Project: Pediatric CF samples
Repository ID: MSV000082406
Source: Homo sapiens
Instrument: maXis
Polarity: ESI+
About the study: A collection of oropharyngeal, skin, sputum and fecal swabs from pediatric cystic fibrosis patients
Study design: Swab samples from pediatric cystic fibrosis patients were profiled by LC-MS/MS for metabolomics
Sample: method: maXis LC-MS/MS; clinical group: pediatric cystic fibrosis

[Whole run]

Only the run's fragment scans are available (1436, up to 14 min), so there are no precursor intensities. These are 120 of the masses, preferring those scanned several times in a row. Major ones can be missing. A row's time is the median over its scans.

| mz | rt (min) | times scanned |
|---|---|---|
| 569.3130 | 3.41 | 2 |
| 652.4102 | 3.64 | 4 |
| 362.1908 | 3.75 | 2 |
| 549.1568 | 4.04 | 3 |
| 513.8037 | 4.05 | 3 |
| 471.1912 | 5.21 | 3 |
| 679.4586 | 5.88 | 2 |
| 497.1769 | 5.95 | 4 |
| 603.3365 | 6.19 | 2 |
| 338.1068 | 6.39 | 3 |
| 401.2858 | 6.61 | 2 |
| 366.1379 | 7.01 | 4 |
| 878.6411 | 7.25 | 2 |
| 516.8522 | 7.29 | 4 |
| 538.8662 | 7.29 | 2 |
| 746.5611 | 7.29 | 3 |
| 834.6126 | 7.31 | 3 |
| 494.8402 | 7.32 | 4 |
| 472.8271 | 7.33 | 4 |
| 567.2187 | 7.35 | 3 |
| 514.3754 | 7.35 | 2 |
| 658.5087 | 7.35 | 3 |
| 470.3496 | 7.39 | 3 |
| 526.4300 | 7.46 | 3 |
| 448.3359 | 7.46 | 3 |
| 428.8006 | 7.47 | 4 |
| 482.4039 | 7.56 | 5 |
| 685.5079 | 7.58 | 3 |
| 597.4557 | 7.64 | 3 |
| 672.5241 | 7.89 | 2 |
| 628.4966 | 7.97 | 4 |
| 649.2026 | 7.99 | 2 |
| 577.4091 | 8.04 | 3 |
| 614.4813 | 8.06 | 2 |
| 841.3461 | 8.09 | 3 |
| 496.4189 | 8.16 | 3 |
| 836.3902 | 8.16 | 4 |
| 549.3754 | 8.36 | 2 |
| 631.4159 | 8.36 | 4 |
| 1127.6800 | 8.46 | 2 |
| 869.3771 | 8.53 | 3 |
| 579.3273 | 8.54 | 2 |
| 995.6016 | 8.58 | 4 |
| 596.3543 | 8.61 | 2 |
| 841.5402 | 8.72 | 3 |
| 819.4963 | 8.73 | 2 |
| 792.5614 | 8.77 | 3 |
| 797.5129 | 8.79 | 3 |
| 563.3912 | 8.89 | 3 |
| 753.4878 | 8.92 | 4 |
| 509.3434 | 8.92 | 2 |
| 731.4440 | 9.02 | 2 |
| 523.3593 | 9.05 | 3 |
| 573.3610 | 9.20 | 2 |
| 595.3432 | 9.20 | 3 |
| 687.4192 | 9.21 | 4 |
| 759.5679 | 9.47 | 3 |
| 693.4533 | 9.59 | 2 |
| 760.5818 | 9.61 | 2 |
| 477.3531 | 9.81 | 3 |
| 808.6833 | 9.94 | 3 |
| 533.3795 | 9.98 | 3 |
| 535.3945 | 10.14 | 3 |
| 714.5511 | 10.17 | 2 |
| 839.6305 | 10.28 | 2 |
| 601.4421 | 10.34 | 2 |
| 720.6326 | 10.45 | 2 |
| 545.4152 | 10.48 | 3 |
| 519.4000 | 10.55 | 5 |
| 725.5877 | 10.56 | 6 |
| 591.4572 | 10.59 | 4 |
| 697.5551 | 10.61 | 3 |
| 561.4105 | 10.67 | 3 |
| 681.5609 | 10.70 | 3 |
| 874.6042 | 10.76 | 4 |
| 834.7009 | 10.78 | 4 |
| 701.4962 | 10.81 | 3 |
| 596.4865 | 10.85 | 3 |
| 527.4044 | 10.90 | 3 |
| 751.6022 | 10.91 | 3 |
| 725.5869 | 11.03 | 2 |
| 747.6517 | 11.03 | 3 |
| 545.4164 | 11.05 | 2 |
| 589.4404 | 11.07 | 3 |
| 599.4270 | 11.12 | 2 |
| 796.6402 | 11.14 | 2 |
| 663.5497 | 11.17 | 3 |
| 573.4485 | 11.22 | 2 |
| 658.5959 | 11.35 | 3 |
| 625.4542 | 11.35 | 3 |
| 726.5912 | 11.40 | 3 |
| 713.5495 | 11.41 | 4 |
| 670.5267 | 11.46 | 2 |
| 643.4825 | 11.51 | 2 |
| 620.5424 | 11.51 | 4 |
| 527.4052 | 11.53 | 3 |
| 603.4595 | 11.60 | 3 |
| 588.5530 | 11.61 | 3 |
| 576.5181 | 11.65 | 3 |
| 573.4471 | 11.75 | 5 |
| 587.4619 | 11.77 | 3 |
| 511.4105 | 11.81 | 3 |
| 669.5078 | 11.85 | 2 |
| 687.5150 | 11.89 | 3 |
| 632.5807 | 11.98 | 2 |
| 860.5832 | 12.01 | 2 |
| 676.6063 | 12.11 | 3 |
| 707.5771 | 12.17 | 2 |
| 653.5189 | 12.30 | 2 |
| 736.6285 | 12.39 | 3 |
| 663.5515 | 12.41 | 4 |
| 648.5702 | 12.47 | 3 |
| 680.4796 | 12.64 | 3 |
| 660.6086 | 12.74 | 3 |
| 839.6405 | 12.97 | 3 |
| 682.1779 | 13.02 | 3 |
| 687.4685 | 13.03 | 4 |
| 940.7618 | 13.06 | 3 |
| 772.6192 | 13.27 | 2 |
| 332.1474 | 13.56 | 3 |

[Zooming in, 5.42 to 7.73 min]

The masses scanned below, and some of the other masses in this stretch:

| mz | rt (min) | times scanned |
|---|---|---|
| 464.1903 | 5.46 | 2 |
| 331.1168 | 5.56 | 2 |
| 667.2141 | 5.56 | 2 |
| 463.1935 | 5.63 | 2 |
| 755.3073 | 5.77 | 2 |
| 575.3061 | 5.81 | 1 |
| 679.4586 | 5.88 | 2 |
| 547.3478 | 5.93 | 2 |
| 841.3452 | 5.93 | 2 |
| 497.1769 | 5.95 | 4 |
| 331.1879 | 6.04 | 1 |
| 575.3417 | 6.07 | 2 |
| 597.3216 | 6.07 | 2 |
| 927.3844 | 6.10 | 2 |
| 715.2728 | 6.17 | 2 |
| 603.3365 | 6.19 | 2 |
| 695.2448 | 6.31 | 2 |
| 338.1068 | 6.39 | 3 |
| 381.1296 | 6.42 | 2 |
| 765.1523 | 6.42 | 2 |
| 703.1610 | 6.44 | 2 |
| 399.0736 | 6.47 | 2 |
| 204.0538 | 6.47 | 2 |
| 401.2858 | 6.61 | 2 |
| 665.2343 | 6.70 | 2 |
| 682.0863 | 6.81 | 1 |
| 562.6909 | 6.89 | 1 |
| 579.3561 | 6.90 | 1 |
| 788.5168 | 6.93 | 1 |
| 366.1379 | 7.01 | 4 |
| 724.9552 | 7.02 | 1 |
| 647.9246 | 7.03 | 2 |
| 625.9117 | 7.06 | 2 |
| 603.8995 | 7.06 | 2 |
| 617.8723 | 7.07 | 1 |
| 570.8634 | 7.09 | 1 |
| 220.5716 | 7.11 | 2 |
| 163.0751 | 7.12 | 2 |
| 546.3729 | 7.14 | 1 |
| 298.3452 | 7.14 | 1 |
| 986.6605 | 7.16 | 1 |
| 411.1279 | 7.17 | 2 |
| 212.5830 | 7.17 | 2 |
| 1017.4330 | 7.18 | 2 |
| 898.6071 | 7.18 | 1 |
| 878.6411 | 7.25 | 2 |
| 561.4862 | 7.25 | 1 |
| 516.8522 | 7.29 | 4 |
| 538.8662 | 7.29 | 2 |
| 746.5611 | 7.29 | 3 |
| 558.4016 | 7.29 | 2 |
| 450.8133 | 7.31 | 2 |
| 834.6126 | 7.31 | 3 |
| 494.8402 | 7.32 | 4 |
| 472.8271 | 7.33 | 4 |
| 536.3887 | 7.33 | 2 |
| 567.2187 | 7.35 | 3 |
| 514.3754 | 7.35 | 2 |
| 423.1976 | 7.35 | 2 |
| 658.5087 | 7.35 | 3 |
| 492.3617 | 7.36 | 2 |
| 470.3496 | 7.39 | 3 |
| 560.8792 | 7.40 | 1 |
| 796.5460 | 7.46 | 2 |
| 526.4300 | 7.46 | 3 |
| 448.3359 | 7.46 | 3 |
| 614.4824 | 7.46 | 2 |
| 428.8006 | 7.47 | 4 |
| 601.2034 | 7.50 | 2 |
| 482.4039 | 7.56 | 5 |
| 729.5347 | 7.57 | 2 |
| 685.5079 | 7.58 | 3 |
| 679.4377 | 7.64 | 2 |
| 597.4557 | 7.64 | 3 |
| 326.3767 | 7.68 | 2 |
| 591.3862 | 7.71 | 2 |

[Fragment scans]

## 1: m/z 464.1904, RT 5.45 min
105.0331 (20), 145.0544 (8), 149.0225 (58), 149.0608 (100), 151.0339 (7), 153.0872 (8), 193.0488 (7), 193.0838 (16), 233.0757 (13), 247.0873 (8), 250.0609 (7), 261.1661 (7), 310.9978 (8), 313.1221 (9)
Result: Ion formula C23H30NO9+; adduct and structure open. A better scan would help confirm this.

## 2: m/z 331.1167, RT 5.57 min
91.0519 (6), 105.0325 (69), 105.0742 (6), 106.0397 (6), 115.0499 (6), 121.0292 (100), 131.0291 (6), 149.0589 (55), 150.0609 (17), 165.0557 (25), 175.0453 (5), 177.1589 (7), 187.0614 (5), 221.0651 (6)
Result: Ion formula C18H19O6+; adduct and structure open. A better scan would help confirm this.

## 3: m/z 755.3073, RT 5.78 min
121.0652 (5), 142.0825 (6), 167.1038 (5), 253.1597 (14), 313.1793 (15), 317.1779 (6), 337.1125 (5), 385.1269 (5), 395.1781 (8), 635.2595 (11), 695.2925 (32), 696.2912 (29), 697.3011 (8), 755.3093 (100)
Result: Tentative composition C34H52NaO17+. Confidence 0.81.
Peaks: 121.0652 = C8H9O+ | 167.1038 = C8H16NaO2+ | 313.1793 = C20H25O3+ | 337.1125 = C13H21O10+ | 385.1269 = C21H21O7+ | 395.1781 = C31H23+ | 695.2925 = C34H47O15+ | 696.2912 = C32H49NaO15+• | 755.3093 = C34H52NaO17+ precursor

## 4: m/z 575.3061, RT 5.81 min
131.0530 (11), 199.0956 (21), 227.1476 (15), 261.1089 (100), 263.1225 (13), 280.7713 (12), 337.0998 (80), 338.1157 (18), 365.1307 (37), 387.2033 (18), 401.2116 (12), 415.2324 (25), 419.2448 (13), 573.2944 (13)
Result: Tentative composition C28H47O12+. The call may need more than this one scan. Some main peaks are unassigned, so the spectrum may be mixed.

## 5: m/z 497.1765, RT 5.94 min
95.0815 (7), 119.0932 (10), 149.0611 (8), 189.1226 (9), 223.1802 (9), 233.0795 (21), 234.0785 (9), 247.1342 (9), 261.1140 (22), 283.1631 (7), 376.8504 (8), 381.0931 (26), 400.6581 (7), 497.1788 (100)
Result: Tentative composition C25H30NaO9+. A better scan would help confirm this.

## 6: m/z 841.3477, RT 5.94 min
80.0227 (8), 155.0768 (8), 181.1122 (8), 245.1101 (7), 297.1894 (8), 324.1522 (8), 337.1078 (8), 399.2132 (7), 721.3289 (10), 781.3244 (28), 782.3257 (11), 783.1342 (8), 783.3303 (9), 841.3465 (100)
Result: Tentative composition C38H58NaO19+. A better scan would help confirm this.

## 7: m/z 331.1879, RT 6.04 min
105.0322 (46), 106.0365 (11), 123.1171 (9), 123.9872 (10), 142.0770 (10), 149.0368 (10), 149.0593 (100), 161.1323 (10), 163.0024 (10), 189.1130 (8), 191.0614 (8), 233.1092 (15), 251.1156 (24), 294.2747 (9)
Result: Low-mass fragments fit 161.1323 C12H17+, 123.1171 C9H15+.

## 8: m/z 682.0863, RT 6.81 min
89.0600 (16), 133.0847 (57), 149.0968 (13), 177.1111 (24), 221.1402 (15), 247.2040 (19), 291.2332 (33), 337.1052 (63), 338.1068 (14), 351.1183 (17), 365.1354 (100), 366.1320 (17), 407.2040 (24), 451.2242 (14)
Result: Low-mass fragments fit 89.0600 C4H9O2+.

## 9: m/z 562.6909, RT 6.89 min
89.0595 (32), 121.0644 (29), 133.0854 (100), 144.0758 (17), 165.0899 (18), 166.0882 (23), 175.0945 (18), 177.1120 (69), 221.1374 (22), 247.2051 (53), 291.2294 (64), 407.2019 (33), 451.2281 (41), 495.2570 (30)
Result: Low-mass fragments fit 144.0758 C5H10N3O2+, 89.0595 C4H9O2+.

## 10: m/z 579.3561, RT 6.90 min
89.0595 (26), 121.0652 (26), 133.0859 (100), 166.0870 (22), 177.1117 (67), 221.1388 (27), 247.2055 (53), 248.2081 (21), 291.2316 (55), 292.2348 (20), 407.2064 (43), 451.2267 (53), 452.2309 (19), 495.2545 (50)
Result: Low-mass fragments fit 133.0859 C6H13O3+, 121.0652 C8H9O+, 89.0595 C4H9O2+.

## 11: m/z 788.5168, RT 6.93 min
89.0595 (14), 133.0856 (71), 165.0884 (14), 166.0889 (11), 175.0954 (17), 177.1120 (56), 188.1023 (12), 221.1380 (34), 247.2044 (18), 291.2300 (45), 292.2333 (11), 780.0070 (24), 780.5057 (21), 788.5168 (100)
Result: Low-mass fragments fit 133.0856 C6H13O3+, 89.0595 C4H9O2+.

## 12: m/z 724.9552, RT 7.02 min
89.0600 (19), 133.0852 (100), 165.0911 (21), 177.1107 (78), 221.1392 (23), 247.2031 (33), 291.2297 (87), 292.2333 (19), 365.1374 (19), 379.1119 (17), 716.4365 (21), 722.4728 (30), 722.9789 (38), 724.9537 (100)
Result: Low-mass fragments fit 165.0911 C10H13O2+, 89.0600 C4H9O2+.

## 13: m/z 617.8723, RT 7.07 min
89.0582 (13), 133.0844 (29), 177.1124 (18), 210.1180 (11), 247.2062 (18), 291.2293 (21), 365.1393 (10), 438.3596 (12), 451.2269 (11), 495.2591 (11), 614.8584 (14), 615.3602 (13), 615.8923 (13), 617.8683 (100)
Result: No confident match or formula.

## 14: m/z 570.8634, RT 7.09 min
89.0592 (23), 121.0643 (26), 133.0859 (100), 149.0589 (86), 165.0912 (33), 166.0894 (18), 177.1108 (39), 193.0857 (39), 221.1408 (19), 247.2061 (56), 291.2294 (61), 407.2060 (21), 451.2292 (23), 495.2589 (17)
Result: Low-mass fragments fit 165.0912 C10H13O2+, 133.0859 C6H13O3+, 89.0592 C4H9O2+.

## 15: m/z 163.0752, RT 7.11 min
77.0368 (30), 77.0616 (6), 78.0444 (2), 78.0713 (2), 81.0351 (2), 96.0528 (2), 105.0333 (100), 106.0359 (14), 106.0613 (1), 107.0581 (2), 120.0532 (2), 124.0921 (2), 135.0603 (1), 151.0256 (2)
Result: Ion C10H11O2+, likely [M+H]+ of C10H10O2; structure open. A better scan would help confirm this. Confidence 0.84.
Peaks: 105.0333 = C7H5O+ (loss of C3H6O)
Possible structures for C10H10O2 [M+H]+ (probability): Benzoylacetone, CC(=O)CC(=O)c1ccccc1 (0.35) | [6-(2-methoxyethenyl)cyclohexa-2,4-dien-1-ylidene]methanone, COC=CC1C=CC=CC1=C=O (0.13) | 1-(7-methoxycyclohepta-1,3,4,6-tetraen-1-yl)ethanone, COC1=CC=C=CC=C1C(C)=O (0.11) | not listed (0.41)

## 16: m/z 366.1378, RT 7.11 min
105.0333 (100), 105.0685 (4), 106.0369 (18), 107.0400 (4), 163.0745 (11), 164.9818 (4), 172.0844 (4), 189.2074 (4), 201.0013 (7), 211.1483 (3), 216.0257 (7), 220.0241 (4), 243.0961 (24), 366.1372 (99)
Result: Tentative composition C14H24NO10+. May be an in-source fragment. Confidence 0.68.
Peaks: 105.0333 = C7H5O+ | 163.0745 = C10H11O2+ | 366.1372 = C14H24NO10+ precursor

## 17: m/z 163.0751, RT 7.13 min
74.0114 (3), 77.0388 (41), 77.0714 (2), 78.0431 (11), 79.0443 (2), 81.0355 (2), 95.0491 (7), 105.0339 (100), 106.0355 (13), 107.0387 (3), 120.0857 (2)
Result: Ion formula C10H11O2+; adduct and structure open. Confidence 1.00.
Peaks: 77.0388 = C6H5+ (loss of C4H6O2) | 95.0491 = C6H7O+ (loss of C4H4O) | 105.0339 = C7H5O+ (loss of C3H6O)
Possible structures (probability): Allyl benzoate, C=CCOC(=O)c1ccccc1 as [M+H]+ (0.20) | Benzoylacetone, CC(=O)CC(=O)c1ccccc1 as [M+H]+ (0.11) | 3-hydroxypropyl benzoate, O=C(OCCCO)c1ccccc1 as [M+H-H2O]+ (0.06) | not listed (0.63)

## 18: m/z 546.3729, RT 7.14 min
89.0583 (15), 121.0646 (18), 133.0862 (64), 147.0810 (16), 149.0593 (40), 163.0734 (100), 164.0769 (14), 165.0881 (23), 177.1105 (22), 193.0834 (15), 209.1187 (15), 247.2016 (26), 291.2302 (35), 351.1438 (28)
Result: Low-mass fragments fit 133.0862 C6H13O3+, 121.0646 C8H9O+.

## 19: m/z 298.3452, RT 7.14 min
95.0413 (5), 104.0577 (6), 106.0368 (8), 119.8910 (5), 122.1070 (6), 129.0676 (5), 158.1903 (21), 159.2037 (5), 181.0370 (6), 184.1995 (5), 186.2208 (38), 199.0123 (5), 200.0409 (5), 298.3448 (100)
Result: Ion formula C20H44N+; adduct and structure open.

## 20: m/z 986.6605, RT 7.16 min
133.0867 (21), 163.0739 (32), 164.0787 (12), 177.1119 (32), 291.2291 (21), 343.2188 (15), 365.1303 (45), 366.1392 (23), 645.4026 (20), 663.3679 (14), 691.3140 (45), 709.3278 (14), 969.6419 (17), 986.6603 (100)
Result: Tentative composition C49H96NO18+. A better scan would help confirm this.

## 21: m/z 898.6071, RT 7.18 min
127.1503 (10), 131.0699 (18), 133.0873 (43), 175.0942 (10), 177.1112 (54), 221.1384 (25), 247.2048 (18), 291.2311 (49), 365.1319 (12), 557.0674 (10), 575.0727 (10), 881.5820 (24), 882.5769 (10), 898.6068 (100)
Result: Tentative composition C45H88NO16+. A better scan would help confirm this. Confidence 0.74.
Peaks: 131.0699 = C6H11O3+ | 177.1112 = C8H17O4+ | 221.1384 = C10H21O5+ | 247.2048 = C17H27O+ | 291.2311 = C19H31O2+ | 881.5820 = C45H85O16+ (loss of NH3) | 882.5769 = C44H84NO16+ (loss of CH4) | 898.6068 = C45H88NO16+ precursor

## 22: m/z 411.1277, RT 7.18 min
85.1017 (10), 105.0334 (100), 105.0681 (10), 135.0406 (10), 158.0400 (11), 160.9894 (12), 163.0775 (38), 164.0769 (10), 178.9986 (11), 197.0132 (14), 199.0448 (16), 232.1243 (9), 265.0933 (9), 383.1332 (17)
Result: Mass differences fit CO to 383.1332. Low-mass fragments fit 85.1017 C6H13+.

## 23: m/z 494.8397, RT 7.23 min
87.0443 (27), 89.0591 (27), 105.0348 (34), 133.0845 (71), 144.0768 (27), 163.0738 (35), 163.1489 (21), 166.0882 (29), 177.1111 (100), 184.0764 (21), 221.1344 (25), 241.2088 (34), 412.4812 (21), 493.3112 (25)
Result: Low-mass fragments fit 89.0591 C4H9O2+, 87.0443 C4H7O2+.

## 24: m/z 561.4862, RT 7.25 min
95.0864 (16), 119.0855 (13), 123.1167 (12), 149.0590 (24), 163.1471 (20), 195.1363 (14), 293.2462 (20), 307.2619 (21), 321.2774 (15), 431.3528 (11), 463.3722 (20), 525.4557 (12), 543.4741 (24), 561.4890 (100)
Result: Tentative composition C36H65O4+. Confidence 0.86.
Peaks: 119.0855 = C9H11+ | 123.1167 = C9H15+ | 149.0590 = C9H9O2+ | 163.1471 = C12H19+ | 293.2462 = C19H33O2+ | 307.2619 = C20H35O2+ | 321.2774 = C21H37O2+ | 431.3528 = C28H47O3+ | 543.4741 = C36H63O3+ (loss of H2O) | 561.4890 = C36H65O4+ precursor

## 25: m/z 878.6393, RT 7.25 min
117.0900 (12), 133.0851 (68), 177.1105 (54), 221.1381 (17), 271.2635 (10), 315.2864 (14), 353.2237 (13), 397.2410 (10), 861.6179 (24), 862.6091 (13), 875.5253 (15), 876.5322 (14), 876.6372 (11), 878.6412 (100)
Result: Tentative composition C43H92NO16+.

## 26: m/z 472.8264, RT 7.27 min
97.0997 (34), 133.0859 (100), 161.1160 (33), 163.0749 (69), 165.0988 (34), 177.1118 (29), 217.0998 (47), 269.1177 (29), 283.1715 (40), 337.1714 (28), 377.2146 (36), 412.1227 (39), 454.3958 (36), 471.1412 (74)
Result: Low-mass fragments fit 133.0859 C6H13O3+.

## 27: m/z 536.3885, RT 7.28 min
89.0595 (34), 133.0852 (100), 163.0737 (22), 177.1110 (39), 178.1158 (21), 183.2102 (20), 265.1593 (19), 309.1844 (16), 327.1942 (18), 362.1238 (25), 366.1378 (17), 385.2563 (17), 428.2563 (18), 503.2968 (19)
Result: Low-mass fragments fit 89.0595 C4H9O2+.

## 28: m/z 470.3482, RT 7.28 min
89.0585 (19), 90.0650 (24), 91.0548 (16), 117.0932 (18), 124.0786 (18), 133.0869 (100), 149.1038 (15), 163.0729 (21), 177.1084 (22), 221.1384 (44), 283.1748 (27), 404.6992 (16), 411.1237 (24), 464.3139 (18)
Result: No confident match or formula.

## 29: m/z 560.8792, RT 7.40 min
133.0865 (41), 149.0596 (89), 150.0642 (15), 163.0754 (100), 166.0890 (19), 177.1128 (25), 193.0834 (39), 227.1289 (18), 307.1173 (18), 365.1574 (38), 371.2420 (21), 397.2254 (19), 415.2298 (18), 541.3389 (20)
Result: No confident match or formula.

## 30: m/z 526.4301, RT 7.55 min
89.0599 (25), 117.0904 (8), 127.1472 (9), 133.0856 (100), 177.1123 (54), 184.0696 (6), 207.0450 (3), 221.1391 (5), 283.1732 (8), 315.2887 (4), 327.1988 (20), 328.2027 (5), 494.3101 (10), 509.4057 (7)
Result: Ion C27H60NO8+, likely [M+NH4]+ of C27H56O8; structure open. Confidence 0.91. Class: Organooxygen compounds.
Peaks: 117.0904 = C6H13O2+ | 127.1472 = C9H19+ | 283.1732 = C12H27O7+ | 327.1988 = C14H31O8+ | 509.4057 = C27H57O8+ (loss of NH3)
Possible structures for C27H56O8 [M+NH4]+ (probability): CCCCCCCCCCCCCOCCOCCOCCOCCOCCOCCOCCO (0.17) | CCCCCCCCCCCC(C)OCCOCCOCCOCCOCCOCCOCCO (in silico) (0.09) | not listed (0.74)

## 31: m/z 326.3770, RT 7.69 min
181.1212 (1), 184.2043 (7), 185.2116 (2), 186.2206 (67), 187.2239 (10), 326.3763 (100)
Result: Didecyl-dimethylammonium, CCCCCCCCCC[N+](C)(C)CCCCCCCCCC or a close isomer (C22H48N, [M]+). Confidence 0.96.
Peaks: 186.2206 = C12H28N+ | 326.3763 = C22H48N+ precursor

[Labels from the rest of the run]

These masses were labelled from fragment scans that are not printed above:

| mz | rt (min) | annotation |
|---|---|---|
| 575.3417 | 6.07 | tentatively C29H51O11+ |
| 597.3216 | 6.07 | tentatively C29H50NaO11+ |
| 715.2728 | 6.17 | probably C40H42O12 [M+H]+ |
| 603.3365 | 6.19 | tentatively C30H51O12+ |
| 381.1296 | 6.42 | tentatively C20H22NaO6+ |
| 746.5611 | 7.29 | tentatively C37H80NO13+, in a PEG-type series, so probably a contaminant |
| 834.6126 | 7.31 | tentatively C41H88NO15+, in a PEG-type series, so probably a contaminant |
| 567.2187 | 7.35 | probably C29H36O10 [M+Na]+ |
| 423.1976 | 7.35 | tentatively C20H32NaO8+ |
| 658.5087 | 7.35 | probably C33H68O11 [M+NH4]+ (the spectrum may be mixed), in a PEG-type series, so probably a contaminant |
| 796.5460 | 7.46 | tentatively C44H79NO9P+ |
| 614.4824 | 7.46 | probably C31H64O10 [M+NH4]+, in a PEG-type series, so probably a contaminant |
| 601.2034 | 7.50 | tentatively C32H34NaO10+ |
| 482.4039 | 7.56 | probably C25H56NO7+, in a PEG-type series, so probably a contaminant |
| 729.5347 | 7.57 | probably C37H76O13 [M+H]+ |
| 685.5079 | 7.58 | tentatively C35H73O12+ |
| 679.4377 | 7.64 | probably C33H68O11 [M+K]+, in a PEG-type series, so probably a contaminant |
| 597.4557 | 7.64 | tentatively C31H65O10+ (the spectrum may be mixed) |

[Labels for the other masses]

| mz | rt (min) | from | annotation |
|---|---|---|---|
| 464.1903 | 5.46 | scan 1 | probably C23H30NO9+ |
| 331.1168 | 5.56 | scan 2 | probably C18H19O6+ |
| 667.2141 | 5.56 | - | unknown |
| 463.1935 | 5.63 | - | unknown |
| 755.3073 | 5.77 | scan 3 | tentatively C34H52NaO17+ |
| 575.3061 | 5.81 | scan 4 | tentatively C28H47O12+ (the spectrum may be mixed) |
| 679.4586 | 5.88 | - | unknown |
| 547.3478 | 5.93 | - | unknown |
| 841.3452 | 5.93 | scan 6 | tentatively C38H58NaO19+ |
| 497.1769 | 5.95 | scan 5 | tentatively C25H30NaO9+ |
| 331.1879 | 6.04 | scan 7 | unknown |
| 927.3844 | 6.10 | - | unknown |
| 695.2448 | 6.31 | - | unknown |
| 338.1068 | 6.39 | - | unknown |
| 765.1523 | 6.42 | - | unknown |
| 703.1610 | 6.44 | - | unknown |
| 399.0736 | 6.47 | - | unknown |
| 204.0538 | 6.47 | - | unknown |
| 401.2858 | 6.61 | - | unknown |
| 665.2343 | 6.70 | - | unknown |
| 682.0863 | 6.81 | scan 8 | unknown |
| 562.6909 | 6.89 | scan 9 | unknown |
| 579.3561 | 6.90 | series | likely a PEG-type polymer or detergent, one of a series with steps of C2H4O |
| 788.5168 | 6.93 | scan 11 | unknown |
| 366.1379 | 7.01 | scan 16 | tentatively C14H24NO10+ |
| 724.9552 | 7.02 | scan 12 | unknown |
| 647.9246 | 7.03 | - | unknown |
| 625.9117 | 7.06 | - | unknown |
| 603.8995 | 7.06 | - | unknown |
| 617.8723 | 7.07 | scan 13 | unknown |
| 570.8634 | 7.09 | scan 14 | unknown |
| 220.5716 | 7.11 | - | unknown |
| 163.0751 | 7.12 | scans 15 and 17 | probably C10H10O2 [M+H]+ |
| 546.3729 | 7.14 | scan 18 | unknown |
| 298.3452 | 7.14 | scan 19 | probably C20H44N+ |
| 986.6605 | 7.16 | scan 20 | tentatively C49H96NO18+ |
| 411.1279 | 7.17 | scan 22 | unknown |
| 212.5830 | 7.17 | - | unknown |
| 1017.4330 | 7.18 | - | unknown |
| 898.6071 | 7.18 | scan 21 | tentatively C45H88NO16+ |
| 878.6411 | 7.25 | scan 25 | tentatively C43H92NO16+, in a PEG-type series, so probably a contaminant |
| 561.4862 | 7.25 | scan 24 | tentatively C36H65O4+ |
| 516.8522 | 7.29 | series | likely a PEG-type polymer or detergent, one of a series with steps of C2H4O |
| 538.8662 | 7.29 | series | likely a PEG-type polymer or detergent, one of a series with steps of C2H4O |
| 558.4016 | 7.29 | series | likely a PEG-type polymer or detergent, one of a series with steps of C2H4O |
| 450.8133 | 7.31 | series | likely a PEG-type polymer or detergent, one of a series with steps of C2H4O |
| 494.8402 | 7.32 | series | likely a PEG-type polymer or detergent, one of a series with steps of C2H4O |
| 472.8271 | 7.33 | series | likely a PEG-type polymer or detergent, one of a series with steps of C2H4O |
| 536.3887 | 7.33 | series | likely a PEG-type polymer or detergent, one of a series with steps of C2H4O |
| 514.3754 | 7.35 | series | likely a PEG-type polymer or detergent, one of a series with steps of C2H4O |
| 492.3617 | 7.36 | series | likely a PEG-type polymer or detergent, one of a series with steps of C2H4O |
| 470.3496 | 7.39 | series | likely a PEG-type polymer or detergent, one of a series with steps of C2H4O |
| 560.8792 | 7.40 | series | likely a PEG-type polymer or detergent, one of a series with steps of C2H4O |
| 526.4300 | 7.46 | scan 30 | probably C27H56O8 [M+NH4]+, in a PEG-type series, so probably a contaminant |
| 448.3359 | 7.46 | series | likely a PEG-type polymer or detergent, one of a series with steps of C2H4O |
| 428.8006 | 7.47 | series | likely a PEG-type polymer or detergent, one of a series with steps of C2H4O |
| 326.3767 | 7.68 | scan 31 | Didecyl-dimethylammonium or an isomer, C22H48N [M]+, usually a lab contaminant |
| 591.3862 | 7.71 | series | likely a PEG-type polymer or detergent, one of a series with steps of C2H4O |